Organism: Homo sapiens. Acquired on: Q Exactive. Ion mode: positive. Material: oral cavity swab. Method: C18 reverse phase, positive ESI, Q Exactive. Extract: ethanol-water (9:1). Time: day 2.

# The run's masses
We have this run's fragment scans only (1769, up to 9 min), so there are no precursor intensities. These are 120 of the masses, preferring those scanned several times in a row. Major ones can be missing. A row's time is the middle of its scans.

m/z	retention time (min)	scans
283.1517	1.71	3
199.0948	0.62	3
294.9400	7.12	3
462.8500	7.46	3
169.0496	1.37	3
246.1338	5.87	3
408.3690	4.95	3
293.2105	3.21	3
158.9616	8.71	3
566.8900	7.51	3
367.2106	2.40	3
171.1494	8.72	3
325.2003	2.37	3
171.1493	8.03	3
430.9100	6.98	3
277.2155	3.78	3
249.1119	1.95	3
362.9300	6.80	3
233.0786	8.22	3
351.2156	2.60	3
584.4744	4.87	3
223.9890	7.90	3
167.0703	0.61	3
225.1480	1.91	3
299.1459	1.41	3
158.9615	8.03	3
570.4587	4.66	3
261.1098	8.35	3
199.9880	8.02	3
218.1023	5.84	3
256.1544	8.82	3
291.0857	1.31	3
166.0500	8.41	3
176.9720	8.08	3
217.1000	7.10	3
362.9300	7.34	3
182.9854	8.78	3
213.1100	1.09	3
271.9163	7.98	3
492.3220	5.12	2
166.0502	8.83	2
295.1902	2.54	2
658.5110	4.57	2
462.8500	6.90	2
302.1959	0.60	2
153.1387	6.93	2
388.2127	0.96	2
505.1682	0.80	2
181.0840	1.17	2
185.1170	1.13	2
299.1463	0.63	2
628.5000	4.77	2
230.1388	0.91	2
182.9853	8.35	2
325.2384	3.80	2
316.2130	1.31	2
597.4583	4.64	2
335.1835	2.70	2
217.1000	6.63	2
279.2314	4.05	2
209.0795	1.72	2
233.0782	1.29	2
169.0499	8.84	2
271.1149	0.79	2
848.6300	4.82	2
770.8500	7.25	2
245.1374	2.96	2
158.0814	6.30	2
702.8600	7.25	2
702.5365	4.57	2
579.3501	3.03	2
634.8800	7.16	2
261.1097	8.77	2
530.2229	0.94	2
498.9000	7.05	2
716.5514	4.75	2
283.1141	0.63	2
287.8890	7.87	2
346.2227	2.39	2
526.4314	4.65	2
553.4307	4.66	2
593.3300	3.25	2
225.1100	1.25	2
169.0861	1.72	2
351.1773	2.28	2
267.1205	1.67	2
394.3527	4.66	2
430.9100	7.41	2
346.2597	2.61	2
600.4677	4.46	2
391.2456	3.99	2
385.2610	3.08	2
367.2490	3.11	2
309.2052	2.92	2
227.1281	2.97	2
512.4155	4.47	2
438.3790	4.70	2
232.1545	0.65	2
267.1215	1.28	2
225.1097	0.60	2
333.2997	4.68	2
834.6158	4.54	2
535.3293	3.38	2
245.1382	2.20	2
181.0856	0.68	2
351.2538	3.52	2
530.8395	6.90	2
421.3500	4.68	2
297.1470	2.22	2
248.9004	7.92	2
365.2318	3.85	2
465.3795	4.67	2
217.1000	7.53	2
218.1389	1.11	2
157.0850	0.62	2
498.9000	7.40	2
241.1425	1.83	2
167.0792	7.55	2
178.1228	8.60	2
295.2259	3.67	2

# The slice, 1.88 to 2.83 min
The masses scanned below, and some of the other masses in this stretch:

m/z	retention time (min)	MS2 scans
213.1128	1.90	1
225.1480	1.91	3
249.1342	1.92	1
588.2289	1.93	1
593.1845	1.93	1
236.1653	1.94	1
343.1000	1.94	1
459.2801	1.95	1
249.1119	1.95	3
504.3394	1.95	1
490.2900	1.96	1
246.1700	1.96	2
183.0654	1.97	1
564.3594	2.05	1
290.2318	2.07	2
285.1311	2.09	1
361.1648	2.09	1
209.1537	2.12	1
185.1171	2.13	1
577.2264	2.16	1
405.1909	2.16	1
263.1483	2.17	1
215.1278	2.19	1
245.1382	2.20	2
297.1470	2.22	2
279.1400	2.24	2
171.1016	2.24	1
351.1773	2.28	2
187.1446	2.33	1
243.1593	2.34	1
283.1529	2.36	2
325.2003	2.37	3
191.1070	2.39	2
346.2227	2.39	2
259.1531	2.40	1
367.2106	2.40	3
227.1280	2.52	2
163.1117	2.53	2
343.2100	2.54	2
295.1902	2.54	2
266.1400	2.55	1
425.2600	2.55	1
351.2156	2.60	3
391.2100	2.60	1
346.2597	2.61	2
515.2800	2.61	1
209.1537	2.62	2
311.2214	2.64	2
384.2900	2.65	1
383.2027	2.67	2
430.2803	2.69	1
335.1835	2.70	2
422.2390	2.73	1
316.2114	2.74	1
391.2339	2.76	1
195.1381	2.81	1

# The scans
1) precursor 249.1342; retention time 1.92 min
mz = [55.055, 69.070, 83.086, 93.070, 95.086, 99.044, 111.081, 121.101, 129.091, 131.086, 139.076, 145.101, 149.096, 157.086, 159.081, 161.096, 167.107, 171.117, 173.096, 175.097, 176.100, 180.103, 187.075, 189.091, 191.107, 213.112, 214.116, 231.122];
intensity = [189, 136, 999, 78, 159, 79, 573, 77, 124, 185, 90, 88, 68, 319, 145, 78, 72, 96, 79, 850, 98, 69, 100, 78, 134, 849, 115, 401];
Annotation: Tentatively the lipid MG 8:1;O2 (C11H20O6, [M+H]+). Estimated probability 0.56.
Assigned peaks: 55.055 C4H7+ (C7H14O6 lost) | 69.070 C5H9+ (C6H12O6 lost) | 83.086 C6H11+ (C5H10O6 lost) | 93.070 C7H9+ | 95.086 C7H11+ (C4H10O6 lost) | 99.044 C5H7O2+ (C6H14O4 lost) | 111.081 C7H11O+ (C4H10O5 lost) | 121.101 C9H13+ | 129.091 C7H13O2+ (C4H8O4 lost) | 131.086 C10H11+ | 139.076 C8H11O2+ | 149.096 C10H13O+ | 157.086 C8H13O3+ (C3H8O3 lost) | 159.081 C11H11O+ | 167.107 C10H15O2+ | 175.097 C8H15O4+ (C3H6O2 lost) | 213.112 C11H17O4+ (2 H2O lost) | 231.122 C11H19O5+ (H2O lost)

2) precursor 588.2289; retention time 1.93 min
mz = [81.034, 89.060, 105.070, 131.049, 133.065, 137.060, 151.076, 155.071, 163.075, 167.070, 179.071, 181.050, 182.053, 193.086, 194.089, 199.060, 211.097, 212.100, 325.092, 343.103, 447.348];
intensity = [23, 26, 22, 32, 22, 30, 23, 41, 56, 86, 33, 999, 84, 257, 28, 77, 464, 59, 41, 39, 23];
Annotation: Likely formula C26H34O14 ([M+NH4]+, ion C26H38NO14+). Estimated probability 0.73.
Assigned peaks: 155.071 C8H11O3+ | 163.075 C10H11O2+ | 167.070 C9H11O3+ | 181.050 C9H9O4+ | 193.086 C11H13O3+ | 199.060 C9H11O5+ | 211.097 C11H15O4+ | 325.092 C15H17O8+

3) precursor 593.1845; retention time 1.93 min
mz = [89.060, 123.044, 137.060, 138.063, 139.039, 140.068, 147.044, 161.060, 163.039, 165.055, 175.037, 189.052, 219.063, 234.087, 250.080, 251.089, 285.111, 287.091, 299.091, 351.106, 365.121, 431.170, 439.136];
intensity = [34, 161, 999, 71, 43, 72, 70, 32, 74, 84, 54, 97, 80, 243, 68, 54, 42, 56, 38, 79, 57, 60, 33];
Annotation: Elutes with scan 2, and together they fit one molecule, C26H34O14, as [M+NH4]+ there and [M+Na]+ here. The ion is then C26H34NaO14+.
Assigned peaks: 123.044 C7H7O2+ | 137.060 C8H9O2+ | 139.039 C7H7O3+ | 147.044 C9H7O2+ | 163.039 C9H7O3+ | 165.055 C9H9O3+ | 175.037 C8H8NaO3+ | 189.052 C9H10NaO3+ | 219.063 C10H12NaO4+ | 234.087 C11H15NaO4+• | 251.089 C11H16NaO5+

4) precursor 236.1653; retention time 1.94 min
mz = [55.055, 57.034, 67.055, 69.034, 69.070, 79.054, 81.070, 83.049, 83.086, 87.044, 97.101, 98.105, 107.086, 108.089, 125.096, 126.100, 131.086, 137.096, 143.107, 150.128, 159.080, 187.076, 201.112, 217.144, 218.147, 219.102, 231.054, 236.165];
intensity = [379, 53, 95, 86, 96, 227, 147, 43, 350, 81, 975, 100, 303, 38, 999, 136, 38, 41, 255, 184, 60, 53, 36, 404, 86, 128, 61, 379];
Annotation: Ion formula C14H22NO2+; adduct and structure open. This scan alone may not settle the call. Estimated probability 0.97.
Assigned peaks: 55.055 C4H7+ (C10H15NO2 lost) | 57.034 C3H5O+ (C11H17NO lost) | 67.055 C5H7+ (C9H15NO2 lost) | 69.034 C4H5O+ (C10H17NO lost) | 69.070 C5H9+ (C9H13NO2 lost) | 79.054 C6H7+ (C8H15NO2 lost) | 81.070 C6H9+ (C8H13NO2 lost) | 83.049 C5H7O+ (C9H15NO lost) | 83.086 C6H11+ (C8H11NO2 lost) | 87.044 C4H7O2+ (C10H15N lost) | 97.101 C7H13+ (C7H9NO2 lost) | 107.086 C8H11+ (C6H11NO2 lost) | 125.096 C8H13O+ (C6H9NO lost) | 137.096 C9H13O+ (C5H9NO lost) | 143.107 C8H15O2+ (C6H7N lost) | 150.128 C10H16N+ (C4H6O2 lost) | 159.080 C11H11O+ | 236.165 C14H22NO2+ (precursor)

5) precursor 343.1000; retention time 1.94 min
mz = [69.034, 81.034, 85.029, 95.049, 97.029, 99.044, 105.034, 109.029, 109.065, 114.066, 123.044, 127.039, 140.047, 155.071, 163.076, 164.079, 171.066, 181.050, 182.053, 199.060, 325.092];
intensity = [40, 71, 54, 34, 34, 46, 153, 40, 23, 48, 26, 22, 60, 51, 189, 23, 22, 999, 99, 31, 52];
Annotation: Tentative composition C15H19O9+. Estimated probability 0.67.
Candidates, with the chance of each: COc1cc(C(=O)OCC2OC(O)C(O)C(O)C2O)cc(OC)c1O as [M+H-H2O]+ (0.44) | Benzoic acid + 1O, 2MeO, O-Hex, COc1cc(C(=O)OC2OC(CO)C(O)C(O)C2O)cc(OC)c1O as [M+H-H2O]+ (0.05) | COc1cc2cc(OC)c1OC1OC(COC2=O)C(O)C(O)C1O as [M+H]+ (0.03) | not listed (0.48)
Assigned peaks: 69.034 C4H5O+ | 81.034 C5H5O+ | 85.029 C4H5O2+ | 99.044 C5H7O2+ | 105.034 C7H5O+ | 109.029 C6H5O2+ | 155.071 C8H11O3+ (C7H8O6 lost) | 163.076 C10H11O2+ (C5H8O7 lost) | 181.050 C9H9O4+ (C6H10O5 lost) | 325.092 C15H17O8+ (H2O lost)

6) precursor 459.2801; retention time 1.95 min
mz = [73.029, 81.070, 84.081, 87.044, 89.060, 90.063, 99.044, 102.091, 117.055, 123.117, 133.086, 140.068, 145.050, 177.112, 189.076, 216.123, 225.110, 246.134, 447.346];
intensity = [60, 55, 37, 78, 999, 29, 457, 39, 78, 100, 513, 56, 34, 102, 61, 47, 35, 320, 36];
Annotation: Likely decaethylene glycol, OCCOCCOCCOCCOCCOCCOCCOCCOCCOCCO (C20H42O11, [M+H]+). Estimated probability 0.74. Likely class: Organooxygen compounds.
Candidates for C20H42O11 [M+H]+, with the chance of each: decaethylene glycol, OCCOCCOCCOCCOCCOCCOCCOCCOCCOCCO (0.74) | not listed (0.26)
Assigned peaks: 73.029 C3H5O2+ | 81.070 C6H9+ | 87.044 C4H7O2+ | 89.060 C4H9O2+ (*CCOCCO) | 99.044 C5H7O2+ | 117.055 C5H9O3+ | 123.117 C9H15+ | 133.086 C6H13O3+ (*CCOCCOCCO) | 177.112 C8H17O4+ (*CCOCCOCCOCCO) | 189.076 C8H13O5+

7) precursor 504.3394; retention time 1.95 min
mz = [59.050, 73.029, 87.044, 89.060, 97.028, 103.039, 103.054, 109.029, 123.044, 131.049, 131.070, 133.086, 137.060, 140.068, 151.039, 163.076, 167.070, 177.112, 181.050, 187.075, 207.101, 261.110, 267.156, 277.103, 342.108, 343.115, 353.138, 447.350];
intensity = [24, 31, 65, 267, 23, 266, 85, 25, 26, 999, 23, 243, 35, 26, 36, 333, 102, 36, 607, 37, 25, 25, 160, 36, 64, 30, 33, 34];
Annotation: Likely formula C22H46O11 ([M+NH4]+, ion C22H50NO11+). Estimated probability 0.80. Likely class: Organooxygen compounds.
Candidates for C22H46O11 [M+NH4]+, with the chance of each: CCOCCOCCOCCOCCOCCOCCOCCOCCOCCOCCO (0.09) | OCCOCCOCCOCCOCCCCOCCOCCOCCOCCOCCO (0.06) | not listed (0.85)
Assigned peaks: 87.044 C4H7O2+ | 89.060 C4H9O2+ | 103.039 C4H7O3+ | 103.054 C8H7+ | 131.049 C9H7O+ | 133.086 C6H13O3+ | 163.076 C10H11O2+ | 167.070 C9H11O3+ | 181.050 C9H9O4+

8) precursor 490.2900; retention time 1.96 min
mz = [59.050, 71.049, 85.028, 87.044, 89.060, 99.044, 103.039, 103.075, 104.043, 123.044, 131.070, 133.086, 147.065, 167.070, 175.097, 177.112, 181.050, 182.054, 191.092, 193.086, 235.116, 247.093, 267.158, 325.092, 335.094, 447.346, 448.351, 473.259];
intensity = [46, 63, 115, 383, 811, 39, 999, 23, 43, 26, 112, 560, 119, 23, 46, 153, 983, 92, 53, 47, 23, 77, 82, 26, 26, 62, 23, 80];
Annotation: Low-mass fragments fit 103.039 C4H7O3+, 89.060 C4H9O2+, 87.044 C4H7O2+, 85.028 C4H5O2+. Commonly read as 89.060 (polyethylene glycol unit), though other structures fit. Tentative formulas, best first: C22H46NNaO7P+ 0.21. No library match.

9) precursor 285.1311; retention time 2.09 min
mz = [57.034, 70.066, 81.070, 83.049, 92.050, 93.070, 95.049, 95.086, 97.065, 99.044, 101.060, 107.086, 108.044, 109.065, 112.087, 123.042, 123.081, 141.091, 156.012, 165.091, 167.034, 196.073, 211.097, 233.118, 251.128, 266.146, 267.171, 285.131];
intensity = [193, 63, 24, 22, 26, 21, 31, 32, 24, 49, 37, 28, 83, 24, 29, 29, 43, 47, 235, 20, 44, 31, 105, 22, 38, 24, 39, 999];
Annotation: Low-mass fragments fit 107.086 C8H11+, 95.086 C7H11+, 93.070 C7H9+, 92.050 C6H6N+, 81.070 C6H9+, 70.066 C4H8N+, 57.034 C3H5O+. Commonly read as 70.066 (proline immonium), though other structures fit. No confident formula. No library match.

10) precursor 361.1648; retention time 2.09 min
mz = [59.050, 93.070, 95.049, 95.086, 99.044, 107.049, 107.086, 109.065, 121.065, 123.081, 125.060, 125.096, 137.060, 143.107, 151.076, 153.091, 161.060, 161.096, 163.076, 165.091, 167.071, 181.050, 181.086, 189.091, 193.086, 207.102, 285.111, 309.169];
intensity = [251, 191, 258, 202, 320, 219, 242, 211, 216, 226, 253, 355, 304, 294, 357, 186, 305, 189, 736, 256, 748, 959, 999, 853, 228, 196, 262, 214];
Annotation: Ion formula C20H25O6+; adduct and structure open. Estimated probability 1.00.
Assigned peaks: 59.050 C3H7O+ | 93.070 C7H9+ | 95.049 C6H7O+ | 95.086 C7H11+ | 99.044 C5H7O2+ | 107.049 C7H7O+ | 107.086 C8H11+ | 109.065 C7H9O+ | 121.065 C8H9O+ | 123.081 C8H11O+ | 125.060 C7H9O2+ | 125.096 C8H13O+ | 137.060 C8H9O2+ | 143.107 C8H15O2+ | 151.076 C9H11O2+ | 153.091 C9H13O2+ | 161.060 C10H9O2+ | 161.096 C11H13O+ | 163.076 C10H11O2+ (C10H14O4 lost) | 165.091 C10H13O2+ (C10H12O4 lost) | 167.071 C9H11O3+ (C11H14O3 lost) | 181.050 C9H9O4+ (C11H16O2 lost) | 181.086 C10H13O3+ (C10H12O3 lost) | 189.091 C12H13O2+ (C8H12O4 lost) | 193.086 C11H13O3+ (C9H12O3 lost) | 207.102 C12H15O3+ (C8H10O3 lost) | 285.111 C17H17O4+ (C3H8O2 lost)

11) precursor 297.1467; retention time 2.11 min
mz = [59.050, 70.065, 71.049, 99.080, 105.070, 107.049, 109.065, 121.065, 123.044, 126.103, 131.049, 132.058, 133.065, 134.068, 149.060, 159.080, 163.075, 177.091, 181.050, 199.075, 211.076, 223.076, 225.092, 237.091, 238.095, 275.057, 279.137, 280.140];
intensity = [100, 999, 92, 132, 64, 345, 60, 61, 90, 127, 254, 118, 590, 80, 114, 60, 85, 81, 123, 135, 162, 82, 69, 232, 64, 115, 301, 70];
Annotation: Precursor loses H2O to 279.137. Low-mass fragments fit 105.070 C8H9+, 70.065 C4H8N+, 59.050 C3H7O+. Commonly read as 70.065 (proline immonium), though other structures fit. Tentative formulas, best first: C14H22ClN4O+ 0.15. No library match.

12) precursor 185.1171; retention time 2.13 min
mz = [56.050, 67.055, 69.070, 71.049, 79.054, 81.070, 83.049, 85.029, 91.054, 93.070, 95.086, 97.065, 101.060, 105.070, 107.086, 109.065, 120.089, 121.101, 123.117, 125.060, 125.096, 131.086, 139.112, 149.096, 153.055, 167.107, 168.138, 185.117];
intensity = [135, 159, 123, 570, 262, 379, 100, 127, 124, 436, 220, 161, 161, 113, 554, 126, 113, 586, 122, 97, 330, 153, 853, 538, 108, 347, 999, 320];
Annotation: Likely formula C10H16O3 ([M+H]+, ion C10H17O3+). Estimated probability 0.72.
Assigned peaks: 67.055 C5H7+ (C5H10O3 lost) | 69.070 C5H9+ (C5H8O3 lost) | 71.049 C4H7O+ (C6H10O2 lost) | 79.054 C6H7+ (C4H10O3 lost) | 81.070 C6H9+ (C4H8O3 lost) | 83.049 C5H7O+ (C5H10O2 lost) | 85.029 C4H5O2+ (C6H12O lost) | 91.054 C7H7+ | 93.070 C7H9+ (C3H8O3 lost) | 95.086 C7H11+ (C3H6O3 lost) | 97.065 C6H9O+ (C4H8O2 lost) | 101.060 C5H9O2+ (C5H8O lost) | 105.070 C8H9+ | 107.086 C8H11+ (C2H6O3 lost) | 109.065 C7H9O+ (C3H8O2 lost) | 121.101 C9H13+ (CH2O2 + H2O lost) | 123.117 C9H15+ (CH2O3 lost) | 125.060 C7H9O2+ (C3H8O lost) | 125.096 C8H13O+ (C2H4O2 lost) | 131.086 C10H11+ (3 H2O lost) | 139.112 C9H15O+ (CH2O2 lost) | 149.096 C10H13O+ (2 H2O lost) | 167.107 C10H15O2+ (H2O lost) | 185.117 C10H17O3+ (precursor)

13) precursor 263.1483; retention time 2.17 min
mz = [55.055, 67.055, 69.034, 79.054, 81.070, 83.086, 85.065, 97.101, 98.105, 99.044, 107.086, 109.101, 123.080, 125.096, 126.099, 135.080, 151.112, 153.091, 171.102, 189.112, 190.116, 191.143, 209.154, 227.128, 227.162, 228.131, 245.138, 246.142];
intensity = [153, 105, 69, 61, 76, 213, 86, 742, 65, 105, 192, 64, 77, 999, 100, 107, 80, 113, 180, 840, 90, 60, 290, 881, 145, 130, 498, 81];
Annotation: C12H22O6, [M+H]+: MG 9:1;O2 or an isomer (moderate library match). Compound class: monoacylglycerol.
Assigned peaks: 55.055 C4H7+ | 67.055 C5H7+ (C7H16O6 lost) | 69.034 C4H5O+ (C8H18O5 lost) | 79.054 C6H7+ | 81.070 C6H9+ (C6H14O6 lost) | 83.086 C6H11+ (C6H12O6 lost) | 97.101 C7H13+ (C5H10O6 lost) | 107.086 C8H11+ | 109.101 C8H13+ (C4H10O6 lost) | 125.096 C8H13O+ (C4H10O5 lost) | 135.080 C9H11O+ | 153.091 C9H13O2+ | 171.102 C9H15O3+ (C3H8O3 lost) | 189.112 C9H17O4+ (C3H6O2 lost) | 227.128 C12H19O4+ (2 H2O lost) | 245.138 C12H21O5+ (H2O lost)

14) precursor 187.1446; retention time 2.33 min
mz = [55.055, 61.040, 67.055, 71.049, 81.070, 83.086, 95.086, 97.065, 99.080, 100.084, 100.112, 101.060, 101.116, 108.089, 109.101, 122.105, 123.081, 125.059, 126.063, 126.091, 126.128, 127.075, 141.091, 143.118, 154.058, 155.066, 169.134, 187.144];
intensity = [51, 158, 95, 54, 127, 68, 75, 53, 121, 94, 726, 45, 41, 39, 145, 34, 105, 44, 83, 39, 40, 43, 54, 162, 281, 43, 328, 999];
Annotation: Likely formula C9H18N2O2 ([M+H]+, ion C9H19N2O2+). Estimated probability 0.72.
Assigned peaks: 55.055 C4H7+ (C5H12N2O2 lost) | 67.055 C5H7+ (C4H12N2O2 lost) | 71.049 C4H7O+ (C5H12N2O lost) | 81.070 C6H9+ (C3H10N2O2 lost) | 83.086 C6H11+ (C3H8N2O2 lost) | 95.086 C7H11+ (C2H8N2O2 lost) | 97.065 C6H9O+ (C3H10N2O lost) | 99.080 C6H11O+ (C3H8N2O lost) | 100.112 C6H14N+ (C3H5NO2 lost) | 101.060 C5H9O2+ (C4H10N2 lost) | 109.101 C8H13+ (CH6N2O2 lost) | 123.081 C8H11O+ | 126.091 C7H12NO+ (C2H7NO lost) | 126.128 C8H16N+ (CH3NO2 lost) | 127.075 C7H11O2+ (C2H8N2 lost) | 141.091 C8H13O2+ (CH6N2 lost) | 143.118 C7H15N2O+ (C2H4O lost) | 169.134 C9H17N2O+ (H2O lost) | 187.144 C9H19N2O2+ (precursor)

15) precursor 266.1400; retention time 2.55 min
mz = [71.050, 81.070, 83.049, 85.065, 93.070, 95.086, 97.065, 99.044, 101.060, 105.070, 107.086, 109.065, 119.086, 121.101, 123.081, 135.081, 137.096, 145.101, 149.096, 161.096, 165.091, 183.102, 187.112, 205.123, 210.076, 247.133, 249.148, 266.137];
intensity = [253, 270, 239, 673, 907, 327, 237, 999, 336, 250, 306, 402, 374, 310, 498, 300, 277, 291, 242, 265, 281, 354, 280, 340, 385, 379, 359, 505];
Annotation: Tentative composition C14H20NO4+. This spectrum alone may not be enough to confirm it. Estimated probability 0.54.
Assigned peaks: 71.050 C4H7O+ (C10H13NO3 lost) | 81.070 C6H9+ (C8H11NO4 lost) | 83.049 C5H7O+ (C9H13NO3 lost) | 85.065 C5H9O+ (C9H11NO3 lost) | 93.070 C7H9+ (C7H11NO4 lost) | 95.086 C7H11+ (C7H9NO4 lost) | 97.065 C6H9O+ (C8H11NO3 lost) | 99.044 C5H7O2+ (C9H13NO2 lost) | 101.060 C5H9O2+ (C9H11NO2 lost) | 105.070 C8H9+ (C6H11NO4 lost) | 107.086 C8H11+ (C6H9NO4 lost) | 109.065 C7H9O+ (C7H11NO3 lost) | 119.086 C9H11+ (C5H9NO4 lost) | 121.101 C9H13+ (C5H7NO4 lost) | 123.081 C8H11O+ (C6H9NO3 lost) | 135.081 C9H11O+ (C5H9NO3 lost) | 137.096 C9H13O+ (C5H7NO3 lost) | 145.101 C11H13+ (C3H7NO4 lost) | 149.096 C10H13O+ (C4H7NO3 lost) | 161.096 C11H13O+ (C3H7NO3 lost) | 165.091 C10H13O2+ (C4H7NO2 lost) | 183.102 C10H15O3+ (C4H5NO lost) | 187.112 C13H15O+ (CH5NO3 lost) | 205.123 C13H17O2+ (CH3NO2 lost) | 210.076 C10H12NO4+ (C4H8 lost) | 266.137 C14H20NO4+ (precursor)

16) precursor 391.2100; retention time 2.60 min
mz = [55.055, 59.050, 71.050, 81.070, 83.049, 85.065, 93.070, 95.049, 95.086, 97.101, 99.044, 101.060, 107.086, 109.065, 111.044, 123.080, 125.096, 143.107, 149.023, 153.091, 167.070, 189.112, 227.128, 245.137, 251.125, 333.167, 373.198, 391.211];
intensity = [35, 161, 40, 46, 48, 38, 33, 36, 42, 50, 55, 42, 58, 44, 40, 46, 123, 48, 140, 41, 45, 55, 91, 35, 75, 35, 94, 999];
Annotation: Tentative composition C22H31O6+. This scan alone may not settle the call. Estimated probability 0.76.
Assigned peaks: 55.055 C4H7+ | 59.050 C3H7O+ | 71.050 C4H7O+ | 81.070 C6H9+ | 83.049 C5H7O+ | 85.065 C5H9O+ | 93.070 C7H9+ | 95.049 C6H7O+ | 95.086 C7H11+ | 97.101 C7H13+ | 99.044 C5H7O2+ | 101.060 C5H9O2+ | 107.086 C8H11+ | 109.065 C7H9O+ | 111.044 C6H7O2+ | 123.080 C8H11O+ | 125.096 C8H13O+ | 143.107 C8H15O2+ | 149.023 C8H5O3+ | 153.091 C9H13O2+ | 167.070 C9H11O3+ | 189.112 C9H17O4+ | 227.128 C12H19O4+ (C10H12O2 lost) | 245.137 C12H21O5+ (C10H10O lost) | 391.211 C22H31O6+ (precursor)

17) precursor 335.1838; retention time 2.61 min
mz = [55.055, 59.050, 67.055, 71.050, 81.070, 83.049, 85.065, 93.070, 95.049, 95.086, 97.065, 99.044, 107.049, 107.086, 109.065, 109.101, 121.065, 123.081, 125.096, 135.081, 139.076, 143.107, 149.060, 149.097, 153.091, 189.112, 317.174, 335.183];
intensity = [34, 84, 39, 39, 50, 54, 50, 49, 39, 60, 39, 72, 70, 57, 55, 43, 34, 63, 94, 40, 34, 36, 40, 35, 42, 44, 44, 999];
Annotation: Likely formula C17H28O5 ([M+Na]+, ion C17H28NaO5+). This scan alone may not settle the call. Estimated probability 0.74.
Assigned peaks: 55.055 C4H7+ | 59.050 C3H7O+ | 67.055 C5H7+ | 71.050 C4H7O+ | 81.070 C6H9+ | 83.049 C5H7O+ | 85.065 C5H9O+ | 93.070 C7H9+ | 95.049 C6H7O+ | 95.086 C7H11+ | 97.065 C6H9O+ | 99.044 C5H7O2+ | 107.049 C7H7O+ | 107.086 C8H11+ | 109.065 C7H9O+ | 109.101 C8H13+ | 121.065 C8H9O+ | 123.081 C8H11O+ | 125.096 C8H13O+ | 135.081 C9H11O+ | 139.076 C8H11O2+ (C9H17NaO3 lost) | 143.107 C8H15O2+ (C9H13NaO3 lost) | 149.060 C9H9O2+ | 149.097 C10H13O+ (C7H15NaO4 lost) | 153.091 C9H13O2+ (C8H15NaO3 lost) | 189.112 C9H17O4+ (C8H11NaO lost) | 317.174 C17H26NaO4+ (H2O lost) | 335.183 C17H28NaO5+ (precursor)

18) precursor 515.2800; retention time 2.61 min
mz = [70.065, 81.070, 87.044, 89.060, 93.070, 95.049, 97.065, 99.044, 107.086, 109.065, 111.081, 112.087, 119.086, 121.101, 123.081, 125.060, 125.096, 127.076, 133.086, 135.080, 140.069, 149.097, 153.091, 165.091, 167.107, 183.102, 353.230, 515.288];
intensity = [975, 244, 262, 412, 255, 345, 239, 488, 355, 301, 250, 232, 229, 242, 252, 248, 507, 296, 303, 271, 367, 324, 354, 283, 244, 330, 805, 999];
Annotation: Low-mass fragments fit 149.097 C10H13O+, 121.101 C9H13+, 119.086 C9H11+, 107.086 C8H11+, 93.070 C7H9+, 89.060 C4H9O2+, 87.044 C4H7O2+, 81.070 C6H9+, 70.065 C4H8N+. Commonly read as 89.060 (polyethylene glycol unit), 70.065 (proline immonium), though other structures fit. Tentative formulas, best first: C21H43N2O12+ 0.10. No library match.

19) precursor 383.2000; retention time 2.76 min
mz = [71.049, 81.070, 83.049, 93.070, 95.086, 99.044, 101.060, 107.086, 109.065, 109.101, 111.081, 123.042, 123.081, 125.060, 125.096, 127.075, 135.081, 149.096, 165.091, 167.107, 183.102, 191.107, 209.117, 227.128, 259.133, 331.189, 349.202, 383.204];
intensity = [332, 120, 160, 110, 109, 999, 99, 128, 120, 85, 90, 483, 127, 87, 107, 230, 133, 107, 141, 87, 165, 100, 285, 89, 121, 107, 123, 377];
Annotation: Low-mass fragments fit 109.101 C8H13+, 107.086 C8H11+, 95.086 C7H11+, 93.070 C7H9+, 81.070 C6H9+. No confident formula. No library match.

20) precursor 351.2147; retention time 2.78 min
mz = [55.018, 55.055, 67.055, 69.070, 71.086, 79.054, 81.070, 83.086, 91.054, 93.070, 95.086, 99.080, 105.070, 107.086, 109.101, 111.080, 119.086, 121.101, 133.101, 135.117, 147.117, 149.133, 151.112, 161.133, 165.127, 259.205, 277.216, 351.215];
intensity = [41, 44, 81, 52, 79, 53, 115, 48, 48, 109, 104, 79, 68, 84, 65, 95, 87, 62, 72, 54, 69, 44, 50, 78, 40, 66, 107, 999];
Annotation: Ion formula C20H31O5+; adduct and structure open. This scan alone may not settle the call. Estimated probability 0.93.
Assigned peaks: 55.018 C3H3O+ | 55.055 C4H7+ | 67.055 C5H7+ | 69.070 C5H9+ | 71.086 C5H11+ | 79.054 C6H7+ | 81.070 C6H9+ | 83.086 C6H11+ | 91.054 C7H7+ | 93.070 C7H9+ | 95.086 C7H11+ | 99.080 C6H11O+ | 105.070 C8H9+ | 107.086 C8H11+ | 109.101 C8H13+ | 111.080 C7H11O+ | 119.086 C9H11+ | 121.101 C9H13+ | 133.101 C10H13+ | 135.117 C10H15+ | 147.117 C11H15+ | 149.133 C11H17+ | 151.112 C10H15O+ | 161.133 C12H17+ (C8H14O5 lost) | 165.127 C11H17O+ (C9H14O4 lost) | 259.205 C18H27O+ (C2H4O4 lost) | 277.216 C18H29O2+ (C2H2O3 lost) | 351.215 C20H31O5+ (precursor)

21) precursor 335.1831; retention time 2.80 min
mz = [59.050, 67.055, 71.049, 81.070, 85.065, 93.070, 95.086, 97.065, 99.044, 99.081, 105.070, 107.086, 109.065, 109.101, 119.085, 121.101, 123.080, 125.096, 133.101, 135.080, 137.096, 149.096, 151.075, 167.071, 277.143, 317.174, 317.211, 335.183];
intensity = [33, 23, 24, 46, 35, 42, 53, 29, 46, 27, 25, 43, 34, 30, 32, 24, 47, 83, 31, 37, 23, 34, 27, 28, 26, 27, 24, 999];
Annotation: Likely formula C17H28O5 ([M+Na]+, ion C17H28NaO5+). Estimated probability 0.84.
Assigned peaks: 59.050 C3H7O+ | 67.055 C5H7+ | 71.049 C4H7O+ | 81.070 C6H9+ | 85.065 C5H9O+ | 93.070 C7H9+ | 95.086 C7H11+ | 97.065 C6H9O+ | 99.044 C5H7O2+ | 99.081 C6H11O+ | 105.070 C8H9+ | 107.086 C8H11+ | 109.065 C7H9O+ | 109.101 C8H13+ | 119.085 C9H11+ | 121.101 C9H13+ | 123.080 C8H11O+ | 125.096 C8H13O+ | 133.101 C10H13+ | 135.080 C9H11O+ | 137.096 C9H13O+ (C8H15NaO4 lost) | 149.096 C10H13O+ (C7H15NaO4 lost) | 151.075 C9H11O2+ (C8H17NaO3 lost) | 167.071 C9H11O3+ (C8H17NaO2 lost) | 317.174 C17H26NaO4+ (H2O lost) | 335.183 C17H28NaO5+ (precursor)

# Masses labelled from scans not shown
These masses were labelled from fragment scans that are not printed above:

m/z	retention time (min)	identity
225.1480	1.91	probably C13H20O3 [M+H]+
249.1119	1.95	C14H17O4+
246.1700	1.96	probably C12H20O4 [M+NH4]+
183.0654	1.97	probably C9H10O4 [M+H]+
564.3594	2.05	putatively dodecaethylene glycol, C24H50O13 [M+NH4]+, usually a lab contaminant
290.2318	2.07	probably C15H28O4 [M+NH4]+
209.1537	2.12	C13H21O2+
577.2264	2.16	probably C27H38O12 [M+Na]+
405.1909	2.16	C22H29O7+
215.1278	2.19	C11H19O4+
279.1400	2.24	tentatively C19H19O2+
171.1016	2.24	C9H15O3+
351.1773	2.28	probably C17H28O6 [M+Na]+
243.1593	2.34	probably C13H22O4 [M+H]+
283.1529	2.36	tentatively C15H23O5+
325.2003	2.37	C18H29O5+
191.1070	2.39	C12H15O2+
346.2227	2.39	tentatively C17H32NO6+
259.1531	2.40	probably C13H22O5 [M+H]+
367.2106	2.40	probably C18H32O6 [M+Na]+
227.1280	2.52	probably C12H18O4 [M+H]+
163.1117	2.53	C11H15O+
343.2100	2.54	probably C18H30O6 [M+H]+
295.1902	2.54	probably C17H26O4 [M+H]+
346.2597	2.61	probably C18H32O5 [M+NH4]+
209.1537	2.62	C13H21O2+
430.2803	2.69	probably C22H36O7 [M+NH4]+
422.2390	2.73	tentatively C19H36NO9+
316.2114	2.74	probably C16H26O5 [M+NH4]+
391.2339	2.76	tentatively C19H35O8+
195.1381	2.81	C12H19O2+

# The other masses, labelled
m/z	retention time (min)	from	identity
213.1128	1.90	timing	probably [M+H-2H2O]+ of the molecule that gives 249.1342 (tentatively MG 8:1;O2)
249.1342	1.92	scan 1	tentatively MG 8:1;O2, C11H20O6 [M+H]+
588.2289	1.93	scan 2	probably C26H34O14 [M+NH4]+
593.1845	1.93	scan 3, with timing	probably [M+Na]+ of the molecule that gives 588.2289 (C26H34O14)
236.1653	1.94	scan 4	probably C14H22NO2+
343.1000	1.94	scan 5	tentatively C15H19O9+
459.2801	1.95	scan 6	likely decaethylene glycol, C20H42O11 [M+H]+, usually a lab contaminant
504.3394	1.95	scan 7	probably C22H46O11 [M+NH4]+, in a PEG-type series, so probably a contaminant
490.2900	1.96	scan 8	unassigned
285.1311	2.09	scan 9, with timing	probably [M+Na]+ of the molecule that gives 263.1483 (tentatively MG 9:1;O2 or an isomer)
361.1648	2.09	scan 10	C20H25O6+
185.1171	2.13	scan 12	probably C10H16O3 [M+H]+
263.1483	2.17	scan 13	tentatively MG 9:1;O2 or an isomer, C12H22O6 [M+H]+
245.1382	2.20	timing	probably [M+H-H2O]+ of the molecule that gives 263.1483 (tentatively MG 9:1;O2 or an isomer)
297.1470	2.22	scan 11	unassigned
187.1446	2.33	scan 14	probably C9H18N2O2 [M+H]+
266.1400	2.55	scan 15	tentatively C14H20NO4+
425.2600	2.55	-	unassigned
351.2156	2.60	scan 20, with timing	probably C20H31O5+, though it may just be [M+Na]+ of the molecule that gives 346.2597 (C18H32O5)
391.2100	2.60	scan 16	tentatively C22H31O6+
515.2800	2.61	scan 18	unassigned
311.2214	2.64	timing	probably [M+H-H2O]+ of the molecule that gives 346.2597 (C18H32O5)
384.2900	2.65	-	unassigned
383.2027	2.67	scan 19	unassigned
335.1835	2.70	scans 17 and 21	probably C17H28O5 [M+Na]+

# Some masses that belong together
- At 1.92 min, 2 masses probably come from one molecule, tentatively MG 8:1;O2 (C11H20O6): 249.1342 [M+H]+ and 213.1128 [M+H-2H2O]+.
- At 1.93 min, 2 masses probably come from one molecule, C26H34O14: 588.2289 [M+NH4]+ and 593.1845 [M+Na]+.
- At 2.17 min, 3 masses probably come from one molecule, tentatively MG 9:1;O2 or an isomer (C12H22O6): 263.1483 [M+H]+, 285.1311 [M+Na]+ and 245.1382 [M+H-H2O]+.
- At 2.61 min, 2 masses probably come from one molecule, C18H32O5: 346.2597 [M+NH4]+ and 311.2214 [M+H-H2O]+.